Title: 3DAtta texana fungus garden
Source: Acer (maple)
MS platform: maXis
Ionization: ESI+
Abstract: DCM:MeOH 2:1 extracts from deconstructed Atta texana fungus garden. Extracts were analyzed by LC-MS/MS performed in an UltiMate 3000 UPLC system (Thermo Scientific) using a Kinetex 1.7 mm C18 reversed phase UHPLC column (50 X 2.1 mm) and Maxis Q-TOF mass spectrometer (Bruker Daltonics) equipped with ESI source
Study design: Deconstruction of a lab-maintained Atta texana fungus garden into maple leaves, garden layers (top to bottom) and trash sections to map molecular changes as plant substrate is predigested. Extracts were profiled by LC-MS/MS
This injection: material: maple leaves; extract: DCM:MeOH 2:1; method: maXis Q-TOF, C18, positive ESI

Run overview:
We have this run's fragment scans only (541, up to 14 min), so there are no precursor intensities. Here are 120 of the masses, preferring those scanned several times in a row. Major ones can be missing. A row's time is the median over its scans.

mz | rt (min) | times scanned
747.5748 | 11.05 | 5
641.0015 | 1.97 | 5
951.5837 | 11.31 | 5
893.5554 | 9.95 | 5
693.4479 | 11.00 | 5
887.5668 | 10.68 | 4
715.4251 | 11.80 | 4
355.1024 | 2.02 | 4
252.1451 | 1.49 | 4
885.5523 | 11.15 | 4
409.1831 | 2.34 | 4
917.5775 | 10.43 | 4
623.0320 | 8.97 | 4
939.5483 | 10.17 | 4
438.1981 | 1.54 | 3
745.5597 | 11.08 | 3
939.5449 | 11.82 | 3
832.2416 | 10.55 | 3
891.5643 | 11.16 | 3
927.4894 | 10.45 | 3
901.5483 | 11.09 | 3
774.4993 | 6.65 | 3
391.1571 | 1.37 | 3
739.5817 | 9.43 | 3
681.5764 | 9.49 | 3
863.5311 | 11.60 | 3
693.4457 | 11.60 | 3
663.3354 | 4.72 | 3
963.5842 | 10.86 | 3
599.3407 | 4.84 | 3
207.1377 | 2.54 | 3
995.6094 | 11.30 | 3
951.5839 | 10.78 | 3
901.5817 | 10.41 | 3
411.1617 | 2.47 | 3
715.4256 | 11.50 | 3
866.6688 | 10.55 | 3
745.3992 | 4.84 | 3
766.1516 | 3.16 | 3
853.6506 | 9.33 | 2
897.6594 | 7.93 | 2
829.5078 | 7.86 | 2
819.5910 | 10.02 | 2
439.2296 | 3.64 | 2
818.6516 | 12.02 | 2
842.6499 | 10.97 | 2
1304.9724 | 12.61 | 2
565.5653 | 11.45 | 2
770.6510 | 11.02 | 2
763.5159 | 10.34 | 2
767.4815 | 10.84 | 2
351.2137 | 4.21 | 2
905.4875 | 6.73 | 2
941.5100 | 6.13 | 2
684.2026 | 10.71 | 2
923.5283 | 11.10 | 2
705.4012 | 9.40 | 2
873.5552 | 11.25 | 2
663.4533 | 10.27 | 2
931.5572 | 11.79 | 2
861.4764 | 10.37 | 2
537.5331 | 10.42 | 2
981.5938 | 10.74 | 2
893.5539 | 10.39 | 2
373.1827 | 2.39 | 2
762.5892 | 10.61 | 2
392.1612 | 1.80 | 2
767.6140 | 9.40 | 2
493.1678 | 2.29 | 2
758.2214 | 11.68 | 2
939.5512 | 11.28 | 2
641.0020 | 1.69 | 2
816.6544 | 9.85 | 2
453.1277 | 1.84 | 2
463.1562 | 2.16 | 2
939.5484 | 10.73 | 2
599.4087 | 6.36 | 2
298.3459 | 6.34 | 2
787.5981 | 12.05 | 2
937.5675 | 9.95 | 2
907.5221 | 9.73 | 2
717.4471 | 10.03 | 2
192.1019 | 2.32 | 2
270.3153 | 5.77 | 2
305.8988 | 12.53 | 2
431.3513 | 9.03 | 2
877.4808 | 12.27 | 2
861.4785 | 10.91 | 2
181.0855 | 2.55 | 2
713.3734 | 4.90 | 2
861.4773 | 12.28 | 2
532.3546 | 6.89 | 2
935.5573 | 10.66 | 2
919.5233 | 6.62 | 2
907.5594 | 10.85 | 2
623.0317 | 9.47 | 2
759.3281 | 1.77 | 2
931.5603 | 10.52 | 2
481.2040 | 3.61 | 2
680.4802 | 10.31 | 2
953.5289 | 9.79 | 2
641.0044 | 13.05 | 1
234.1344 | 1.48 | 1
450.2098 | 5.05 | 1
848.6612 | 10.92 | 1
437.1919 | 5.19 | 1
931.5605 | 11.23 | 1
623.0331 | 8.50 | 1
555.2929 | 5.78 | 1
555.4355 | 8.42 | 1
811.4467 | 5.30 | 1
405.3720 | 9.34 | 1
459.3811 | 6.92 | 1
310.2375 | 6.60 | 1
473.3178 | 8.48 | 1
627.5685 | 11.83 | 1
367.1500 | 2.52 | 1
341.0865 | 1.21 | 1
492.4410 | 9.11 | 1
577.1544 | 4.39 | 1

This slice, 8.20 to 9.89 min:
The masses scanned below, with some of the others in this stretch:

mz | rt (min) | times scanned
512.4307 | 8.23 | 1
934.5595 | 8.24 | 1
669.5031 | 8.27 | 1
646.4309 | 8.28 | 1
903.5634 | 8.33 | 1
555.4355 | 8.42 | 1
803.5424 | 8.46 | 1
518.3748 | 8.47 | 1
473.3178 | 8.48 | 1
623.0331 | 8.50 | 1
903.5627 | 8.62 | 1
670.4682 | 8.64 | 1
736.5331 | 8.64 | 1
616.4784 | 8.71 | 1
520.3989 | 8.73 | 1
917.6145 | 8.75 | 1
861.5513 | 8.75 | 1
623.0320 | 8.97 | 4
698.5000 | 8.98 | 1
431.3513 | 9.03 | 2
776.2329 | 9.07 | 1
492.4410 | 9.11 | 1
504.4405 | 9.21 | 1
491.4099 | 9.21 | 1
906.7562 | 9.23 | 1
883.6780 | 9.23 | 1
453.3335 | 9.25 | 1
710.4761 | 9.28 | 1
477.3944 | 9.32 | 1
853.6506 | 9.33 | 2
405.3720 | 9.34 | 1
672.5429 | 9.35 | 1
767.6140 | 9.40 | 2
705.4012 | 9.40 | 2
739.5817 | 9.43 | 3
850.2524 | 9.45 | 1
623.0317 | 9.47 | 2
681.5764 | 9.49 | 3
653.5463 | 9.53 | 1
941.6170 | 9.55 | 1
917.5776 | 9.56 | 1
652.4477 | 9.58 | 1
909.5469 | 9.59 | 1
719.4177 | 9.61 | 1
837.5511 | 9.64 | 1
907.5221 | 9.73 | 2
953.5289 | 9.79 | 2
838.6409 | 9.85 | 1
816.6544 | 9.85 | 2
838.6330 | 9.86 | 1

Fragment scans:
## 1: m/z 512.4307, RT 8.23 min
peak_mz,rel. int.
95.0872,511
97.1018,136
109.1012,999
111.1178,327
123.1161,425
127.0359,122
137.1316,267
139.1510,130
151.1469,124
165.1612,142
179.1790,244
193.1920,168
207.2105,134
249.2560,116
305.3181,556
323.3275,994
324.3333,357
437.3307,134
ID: Small ions: 137.1316 C10H17+, 123.1161 C9H15+, 109.1012 C8H13+, 97.1018 C7H13+.

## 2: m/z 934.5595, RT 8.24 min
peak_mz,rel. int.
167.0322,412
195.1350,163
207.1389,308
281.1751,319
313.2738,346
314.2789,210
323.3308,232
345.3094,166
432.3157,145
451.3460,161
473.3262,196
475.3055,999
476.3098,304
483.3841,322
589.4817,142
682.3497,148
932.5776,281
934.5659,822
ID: No annotation.

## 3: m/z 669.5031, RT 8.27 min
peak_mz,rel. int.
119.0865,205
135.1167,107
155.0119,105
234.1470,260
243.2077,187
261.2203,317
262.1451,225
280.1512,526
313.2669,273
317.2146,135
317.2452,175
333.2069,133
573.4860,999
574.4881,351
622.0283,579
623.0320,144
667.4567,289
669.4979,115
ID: Small ions: 135.1167 C10H15+.

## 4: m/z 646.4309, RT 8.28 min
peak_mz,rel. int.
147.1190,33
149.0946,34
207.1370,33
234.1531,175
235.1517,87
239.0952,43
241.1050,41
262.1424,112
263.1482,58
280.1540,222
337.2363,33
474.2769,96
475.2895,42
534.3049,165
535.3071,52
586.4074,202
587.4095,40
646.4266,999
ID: Mass differences fit C2H4O2 to 586.4074.

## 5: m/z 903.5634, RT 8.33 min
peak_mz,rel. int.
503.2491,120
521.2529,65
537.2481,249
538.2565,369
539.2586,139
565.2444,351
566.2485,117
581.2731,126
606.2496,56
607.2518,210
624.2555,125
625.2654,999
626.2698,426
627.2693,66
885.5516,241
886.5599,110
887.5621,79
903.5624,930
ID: Tentative composition C55H75N4O7+. The call may need more than this one scan.
Assigned peaks: 903.5624 precursor; 886.5599 C55H74N4O6+•; 885.5516 C55H73N4O6+; 625.2654 C35H37N4O7+; 624.2555 C35H36N4O7+•; 607.2518 C35H35N4O6+; 606.2496 C37H36NO7+; 581.2731 C34H37N4O5+; 565.2444 C33H33N4O5+; 537.2481 C32H33N4O4+; 503.2491 C25H35N4O7+
Possible structures for C55H74N4O7 [M+H]+ (probability): C=Cc1c(C)c2cc3nc(c4c5nc(cc6[nH]c(cc1[nH]2)c(C)c6CC)C(C)=C5C(=O)OC4(O)C(=O)OC)C(CCC(=O)OCC=C(C)CCCC(C)CCCC(C)CCCC(C)C)C3C (10%); something else (90%)

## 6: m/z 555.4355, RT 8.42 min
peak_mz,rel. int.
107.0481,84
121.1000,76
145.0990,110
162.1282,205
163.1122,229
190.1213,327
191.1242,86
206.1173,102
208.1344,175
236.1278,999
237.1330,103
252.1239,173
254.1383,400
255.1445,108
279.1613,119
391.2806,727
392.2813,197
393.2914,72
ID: Small ions: 163.1122 C11H15O+, 162.1282 C11H16N+.

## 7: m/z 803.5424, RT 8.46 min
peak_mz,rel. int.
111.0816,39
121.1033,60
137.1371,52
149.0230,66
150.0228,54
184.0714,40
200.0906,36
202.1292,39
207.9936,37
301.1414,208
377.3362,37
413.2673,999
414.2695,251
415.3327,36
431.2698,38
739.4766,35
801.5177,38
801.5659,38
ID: The ion is C48H76NaO8+.
Assigned peaks: 149.0230 C8H5O3+

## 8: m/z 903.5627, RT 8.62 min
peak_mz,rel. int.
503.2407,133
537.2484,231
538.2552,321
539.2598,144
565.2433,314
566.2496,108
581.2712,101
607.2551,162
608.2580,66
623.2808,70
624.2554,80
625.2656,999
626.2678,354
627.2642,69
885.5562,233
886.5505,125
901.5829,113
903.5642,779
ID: Tentative composition C55H75N4O7+. The call may need more than this one scan.
Assigned peaks: 903.5642 precursor; 885.5562 C55H73N4O6+; 625.2656 C35H37N4O7+; 607.2551 C35H35N4O6+; 565.2433 C33H33N4O5+; 537.2484 C32H33N4O4+
Possible structures for C55H74N4O7 [M+H]+ (probability): C=Cc1c(C)c2cc3nc(c4c5nc(cc6[nH]c(cc1[nH]2)c(C)c6CC)C(C)=C5C(=O)OC4(O)C(=O)OC)C(CCC(=O)OCC=C(C)CCCC(C)CCCC(C)CCCC(C)C)C3C (11%); something else (89%)

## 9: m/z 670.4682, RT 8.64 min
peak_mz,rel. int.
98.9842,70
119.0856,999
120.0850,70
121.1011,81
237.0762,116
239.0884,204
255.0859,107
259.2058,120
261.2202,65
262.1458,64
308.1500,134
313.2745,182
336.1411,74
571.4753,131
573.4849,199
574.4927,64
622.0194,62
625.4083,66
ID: Tentative composition C40H64NO7+.
Assigned peaks: 625.4083 C38H57O7+; 313.2745 C19H37O3+; 308.1500 C16H22NO5+; 261.2202 C18H29O+; 259.2058 C18H27O+; 255.0859 C12H15O6+; 237.0762 C12H13O5+; 121.1011 C9H13+; 119.0856 C9H11+

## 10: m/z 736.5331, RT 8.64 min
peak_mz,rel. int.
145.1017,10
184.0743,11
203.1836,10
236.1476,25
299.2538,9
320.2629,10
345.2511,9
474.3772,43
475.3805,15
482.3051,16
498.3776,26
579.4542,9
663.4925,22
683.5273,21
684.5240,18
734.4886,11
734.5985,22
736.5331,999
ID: Small ions: 145.1017 C11H13+.

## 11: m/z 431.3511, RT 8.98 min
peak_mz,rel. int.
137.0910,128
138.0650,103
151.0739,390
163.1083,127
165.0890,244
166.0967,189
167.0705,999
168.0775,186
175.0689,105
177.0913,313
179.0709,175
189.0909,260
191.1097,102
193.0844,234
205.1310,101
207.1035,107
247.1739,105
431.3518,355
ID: Tentative composition C28H47O3+.
Assigned peaks: 431.3518 precursor; 193.0844 C11H13O3+; 189.0909 C12H13O2+; 179.0709 C10H11O3+; 177.0913 C11H13O2+; 168.0775 C9H12O3+•; 167.0705 C9H11O3+

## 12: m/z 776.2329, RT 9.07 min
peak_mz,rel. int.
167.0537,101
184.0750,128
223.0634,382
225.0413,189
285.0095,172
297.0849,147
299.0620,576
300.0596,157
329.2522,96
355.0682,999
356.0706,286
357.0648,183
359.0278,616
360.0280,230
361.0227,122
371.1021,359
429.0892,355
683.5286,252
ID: Reads as siloxane background ion.

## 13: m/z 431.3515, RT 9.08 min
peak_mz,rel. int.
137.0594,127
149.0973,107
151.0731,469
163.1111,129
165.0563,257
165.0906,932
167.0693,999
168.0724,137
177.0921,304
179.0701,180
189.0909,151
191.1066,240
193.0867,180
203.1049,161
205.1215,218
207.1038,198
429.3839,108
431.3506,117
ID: Tentative composition C28H47O3+. This scan alone may not settle the call.
Assigned peaks: 431.3506 precursor; 205.1215 C13H17O2+; 193.0867 C11H13O3+; 191.1066 C12H15O2+; 189.0909 C12H13O2+; 179.0701 C10H11O3+; 167.0693 C9H11O3+; 165.0906 C10H13O2+; 163.1111 C11H15O+; 137.0594 C8H9O2+

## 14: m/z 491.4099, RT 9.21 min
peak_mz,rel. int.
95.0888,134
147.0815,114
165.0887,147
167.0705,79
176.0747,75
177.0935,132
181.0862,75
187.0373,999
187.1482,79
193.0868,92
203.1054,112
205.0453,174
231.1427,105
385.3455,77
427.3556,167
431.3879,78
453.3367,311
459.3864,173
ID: Tentative composition C31H55O4+.

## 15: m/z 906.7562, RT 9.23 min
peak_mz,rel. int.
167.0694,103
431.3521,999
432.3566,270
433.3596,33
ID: Tentative composition C58H100NO6+. This scan alone may not settle the call.
Assigned peaks: 431.3521 C28H47O3+; 167.0694 C9H11O3+

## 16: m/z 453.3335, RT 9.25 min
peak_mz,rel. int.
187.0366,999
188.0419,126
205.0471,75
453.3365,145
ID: Tentative composition C28H46NaO3+.
Assigned peaks: 453.3365 precursor; 187.0366 C9H8NaO3+
Possible structures for C28H46O3 [M+Na]+ (probability): Cc1c(O)cc2c(c1C=O)OC(C)(CCCC(C)CCCC(C)CCCC(C)C)CC2 (11%); Cc1cc(O)c(C=O)c2c1OC(C)(CCCC(C)CCCC(C)CCCC(C)C)CC2 (10%); CC(=O)c1c(O)ccc2c1OC(C)(CCCC(C)CCCC(C)CCCC(C)C)CC2 (6%); CC(=O)c1cc2c(cc1O)OC(C)(CCCC(C)CCCC(C)CCCC(C)C)CC2 (4%); something else (69%)

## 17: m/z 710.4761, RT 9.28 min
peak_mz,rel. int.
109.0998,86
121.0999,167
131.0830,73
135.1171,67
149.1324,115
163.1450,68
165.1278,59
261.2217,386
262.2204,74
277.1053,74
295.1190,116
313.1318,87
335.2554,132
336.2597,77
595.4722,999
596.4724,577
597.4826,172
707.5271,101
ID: The ion is C39H69NO8P+. Class: Glycerophospholipids.
Assigned peaks: 595.4722 C35H66NO4P+•; 261.2217 C18H29O+; 165.1278 C11H17O+; 149.1324 C11H17+; 135.1171 C10H15+

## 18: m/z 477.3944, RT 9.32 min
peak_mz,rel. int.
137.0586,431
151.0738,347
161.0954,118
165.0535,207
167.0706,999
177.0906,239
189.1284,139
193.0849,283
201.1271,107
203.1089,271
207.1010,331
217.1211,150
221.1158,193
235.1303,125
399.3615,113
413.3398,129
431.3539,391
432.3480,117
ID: Tentative composition C30H53O4+.
Assigned peaks: 431.3539 C28H47O3+; 413.3398 C28H45O2+; 399.3615 C28H47O+; 221.1158 C13H17O3+; 217.1211 C14H17O2+; 207.1010 C12H15O3+; 201.1271 C14H17O+; 193.0849 C11H13O3+; 177.0906 C11H13O2+; 167.0706 C9H11O3+; 165.0535 C9H9O3+; 161.0954 C11H13O+; 137.0586 C8H9O2+

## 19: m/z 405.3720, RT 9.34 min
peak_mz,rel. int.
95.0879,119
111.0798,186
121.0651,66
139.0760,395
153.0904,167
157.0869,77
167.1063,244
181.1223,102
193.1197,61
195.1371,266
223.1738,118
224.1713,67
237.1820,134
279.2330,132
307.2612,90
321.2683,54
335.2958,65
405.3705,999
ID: Formula candidates: C27H49O2+ 0.77. Assuming C27H49O2+: fragments: 335.2958 C22H39O2+, 307.2612 C20H35O2+, 279.2330 C18H31O2+, 195.1371 C12H19O2+, 181.1223 C11H17O2+, 167.1063 C10H15O2+, 153.0904 C9H13O2+, 139.0760 C8H11O2+, 121.0651 C8H9O+, 111.0798 C7H11O+.

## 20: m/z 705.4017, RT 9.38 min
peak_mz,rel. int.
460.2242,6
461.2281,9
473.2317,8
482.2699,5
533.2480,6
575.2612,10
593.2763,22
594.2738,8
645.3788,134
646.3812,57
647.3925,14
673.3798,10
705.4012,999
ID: Ion C43H53N4O5+, likely [M+H]+ of C43H52N4O5; structure open. Class: Tetrapyrroles and derivatives.
Assigned peaks: 705.4012 precursor; 647.3925 C41H51N4O3+; 645.3788 C41H49N4O3+; 593.2763 C35H37N4O5+; 575.2612 C35H35N4O4+

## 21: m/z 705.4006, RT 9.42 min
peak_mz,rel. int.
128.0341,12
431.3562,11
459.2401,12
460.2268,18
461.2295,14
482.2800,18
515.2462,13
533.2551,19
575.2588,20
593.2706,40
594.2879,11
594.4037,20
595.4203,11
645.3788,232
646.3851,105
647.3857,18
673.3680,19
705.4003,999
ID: Ion C43H53N4O5+, likely [M+H]+ of C43H52N4O5; structure open.
Assigned peaks: 705.4003 precursor; 645.3788 C41H49N4O3+; 533.2551 C33H33N4O3+; 515.2462 C33H31N4O2+; 482.2800 C31H36N3O2+; 461.2295 C29H33O5+; 460.2268 C32H30NO2+; 128.0341 C5H6NO3+

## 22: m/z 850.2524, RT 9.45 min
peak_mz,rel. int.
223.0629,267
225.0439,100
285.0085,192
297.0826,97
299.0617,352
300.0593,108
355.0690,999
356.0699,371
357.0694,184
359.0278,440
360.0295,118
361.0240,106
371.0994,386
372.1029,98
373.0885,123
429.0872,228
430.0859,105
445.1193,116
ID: Reads as siloxane background ion.

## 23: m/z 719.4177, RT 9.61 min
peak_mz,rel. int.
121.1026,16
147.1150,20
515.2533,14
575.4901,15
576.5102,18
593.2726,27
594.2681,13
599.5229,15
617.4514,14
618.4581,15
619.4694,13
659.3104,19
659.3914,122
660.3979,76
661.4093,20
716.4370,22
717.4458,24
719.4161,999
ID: Unassigned.

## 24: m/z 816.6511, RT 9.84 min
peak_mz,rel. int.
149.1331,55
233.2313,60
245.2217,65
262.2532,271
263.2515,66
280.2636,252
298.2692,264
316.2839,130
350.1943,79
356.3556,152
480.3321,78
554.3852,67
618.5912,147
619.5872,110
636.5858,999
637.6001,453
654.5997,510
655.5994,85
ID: Tentatively the lipid HexCer 40:1;O4 (C46H89NO10, [M+H]+).
Assigned peaks: 655.5994 C44H79O3+; 654.5997 C40H80NO5+; 636.5858 C44H76O2+•; 350.1943 C19H28NO5+; 316.2839 C18H38NO3+; 280.2636 C18H34NO+; 262.2532 C18H32N+; 149.1331 C11H17+

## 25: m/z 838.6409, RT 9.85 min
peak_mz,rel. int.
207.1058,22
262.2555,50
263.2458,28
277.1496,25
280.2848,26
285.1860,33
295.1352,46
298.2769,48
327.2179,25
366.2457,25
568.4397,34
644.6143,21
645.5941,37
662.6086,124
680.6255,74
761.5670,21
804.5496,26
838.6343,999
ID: Comes out with scan 24, and the two masses fit one molecule, C46H89NO10, as [M+H]+ there and [M+Na]+ here. The ion is then C46H89NNaO10+.

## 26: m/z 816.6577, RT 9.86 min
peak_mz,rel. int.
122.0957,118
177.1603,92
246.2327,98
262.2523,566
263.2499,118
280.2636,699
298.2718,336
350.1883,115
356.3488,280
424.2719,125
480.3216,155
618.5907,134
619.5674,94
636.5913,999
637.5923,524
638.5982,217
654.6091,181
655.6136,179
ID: Probably HexCer 40:1;O4, C46H89NO10, as [M+H]+.
Assigned peaks: 637.5923 C44H77O2+; 636.5913 C40H78NO4+; 298.2718 C18H36NO2+; 280.2636 C18H34NO+; 262.2523 C18H32N+; 122.0957 C8H12N+

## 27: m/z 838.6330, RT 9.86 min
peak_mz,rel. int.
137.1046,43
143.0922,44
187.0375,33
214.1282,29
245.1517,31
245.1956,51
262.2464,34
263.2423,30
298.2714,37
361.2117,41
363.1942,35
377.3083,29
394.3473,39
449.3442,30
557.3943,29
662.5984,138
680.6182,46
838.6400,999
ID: Elutes with scan 26, and the two masses fit one molecule, C46H89NO10, as [M+H]+ there and [M+Na]+ here. Tentatively the lipid HexCer 40:1;O4 (C46H89NO10, [M+Na]+). Another ion of the same compound would help confirm this.
Assigned peaks: 838.6400 precursor; 557.3943 C30H55NO8+•; 449.3442 C24H49O7+; 394.3473 C28H44N+; 377.3083 C27H39N+•

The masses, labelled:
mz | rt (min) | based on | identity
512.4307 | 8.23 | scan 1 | unknown
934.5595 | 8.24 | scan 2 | unknown
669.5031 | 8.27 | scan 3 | unknown
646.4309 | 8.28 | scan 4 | unknown
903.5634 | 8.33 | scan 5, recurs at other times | tentatively C55H75N4O7+ (perhaps background, or a peak's tail)
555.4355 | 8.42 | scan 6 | unknown
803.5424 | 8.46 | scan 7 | C48H76NaO8+
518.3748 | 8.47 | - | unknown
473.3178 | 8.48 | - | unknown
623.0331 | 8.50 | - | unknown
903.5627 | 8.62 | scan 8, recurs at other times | tentatively C55H75N4O7+ (perhaps background, or a peak's tail)
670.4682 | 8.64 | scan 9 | tentatively C40H64NO7+
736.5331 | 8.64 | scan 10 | unknown
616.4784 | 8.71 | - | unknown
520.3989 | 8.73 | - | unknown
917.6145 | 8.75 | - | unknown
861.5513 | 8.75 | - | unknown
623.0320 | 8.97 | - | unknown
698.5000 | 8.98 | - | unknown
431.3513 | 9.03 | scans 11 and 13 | tentatively C28H47O3+
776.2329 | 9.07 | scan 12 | probably a siloxane background ion
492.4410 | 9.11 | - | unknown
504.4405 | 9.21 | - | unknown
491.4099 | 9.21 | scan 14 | tentatively C31H55O4+
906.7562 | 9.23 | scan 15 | tentatively C58H100NO6+
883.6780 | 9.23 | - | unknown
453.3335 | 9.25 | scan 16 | tentatively C28H46NaO3+
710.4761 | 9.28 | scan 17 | C39H69NO8P+
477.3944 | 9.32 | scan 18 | tentatively C30H53O4+
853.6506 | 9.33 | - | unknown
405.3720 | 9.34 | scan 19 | unknown
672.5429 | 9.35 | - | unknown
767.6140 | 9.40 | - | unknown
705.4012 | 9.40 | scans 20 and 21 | probably C43H52N4O5 [M+H]+
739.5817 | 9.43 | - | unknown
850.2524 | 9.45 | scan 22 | probably a siloxane background ion
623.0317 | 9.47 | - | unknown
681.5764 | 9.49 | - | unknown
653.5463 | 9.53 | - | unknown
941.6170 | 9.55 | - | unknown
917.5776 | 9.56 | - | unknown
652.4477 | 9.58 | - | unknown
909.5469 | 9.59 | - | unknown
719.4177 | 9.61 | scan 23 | unknown
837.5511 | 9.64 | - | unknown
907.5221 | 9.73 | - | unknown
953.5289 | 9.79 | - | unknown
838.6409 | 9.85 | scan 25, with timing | probably [M+Na]+ of the molecule that gives 816.6544 (likely HexCer 40:1;O4)
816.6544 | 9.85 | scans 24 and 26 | likely HexCer 40:1;O4, C46H89NO10 [M+H]+
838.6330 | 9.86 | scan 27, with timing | probably [M+Na]+ of the molecule that gives 816.6544 (likely HexCer 40:1;O4)

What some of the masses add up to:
- At 9.85 min, 3 masses probably come from one molecule, likely HexCer 40:1;O4 (C46H89NO10): 816.6544 [M+H]+, 838.6330 [M+Na]+ and 838.6409 [M+Na]+.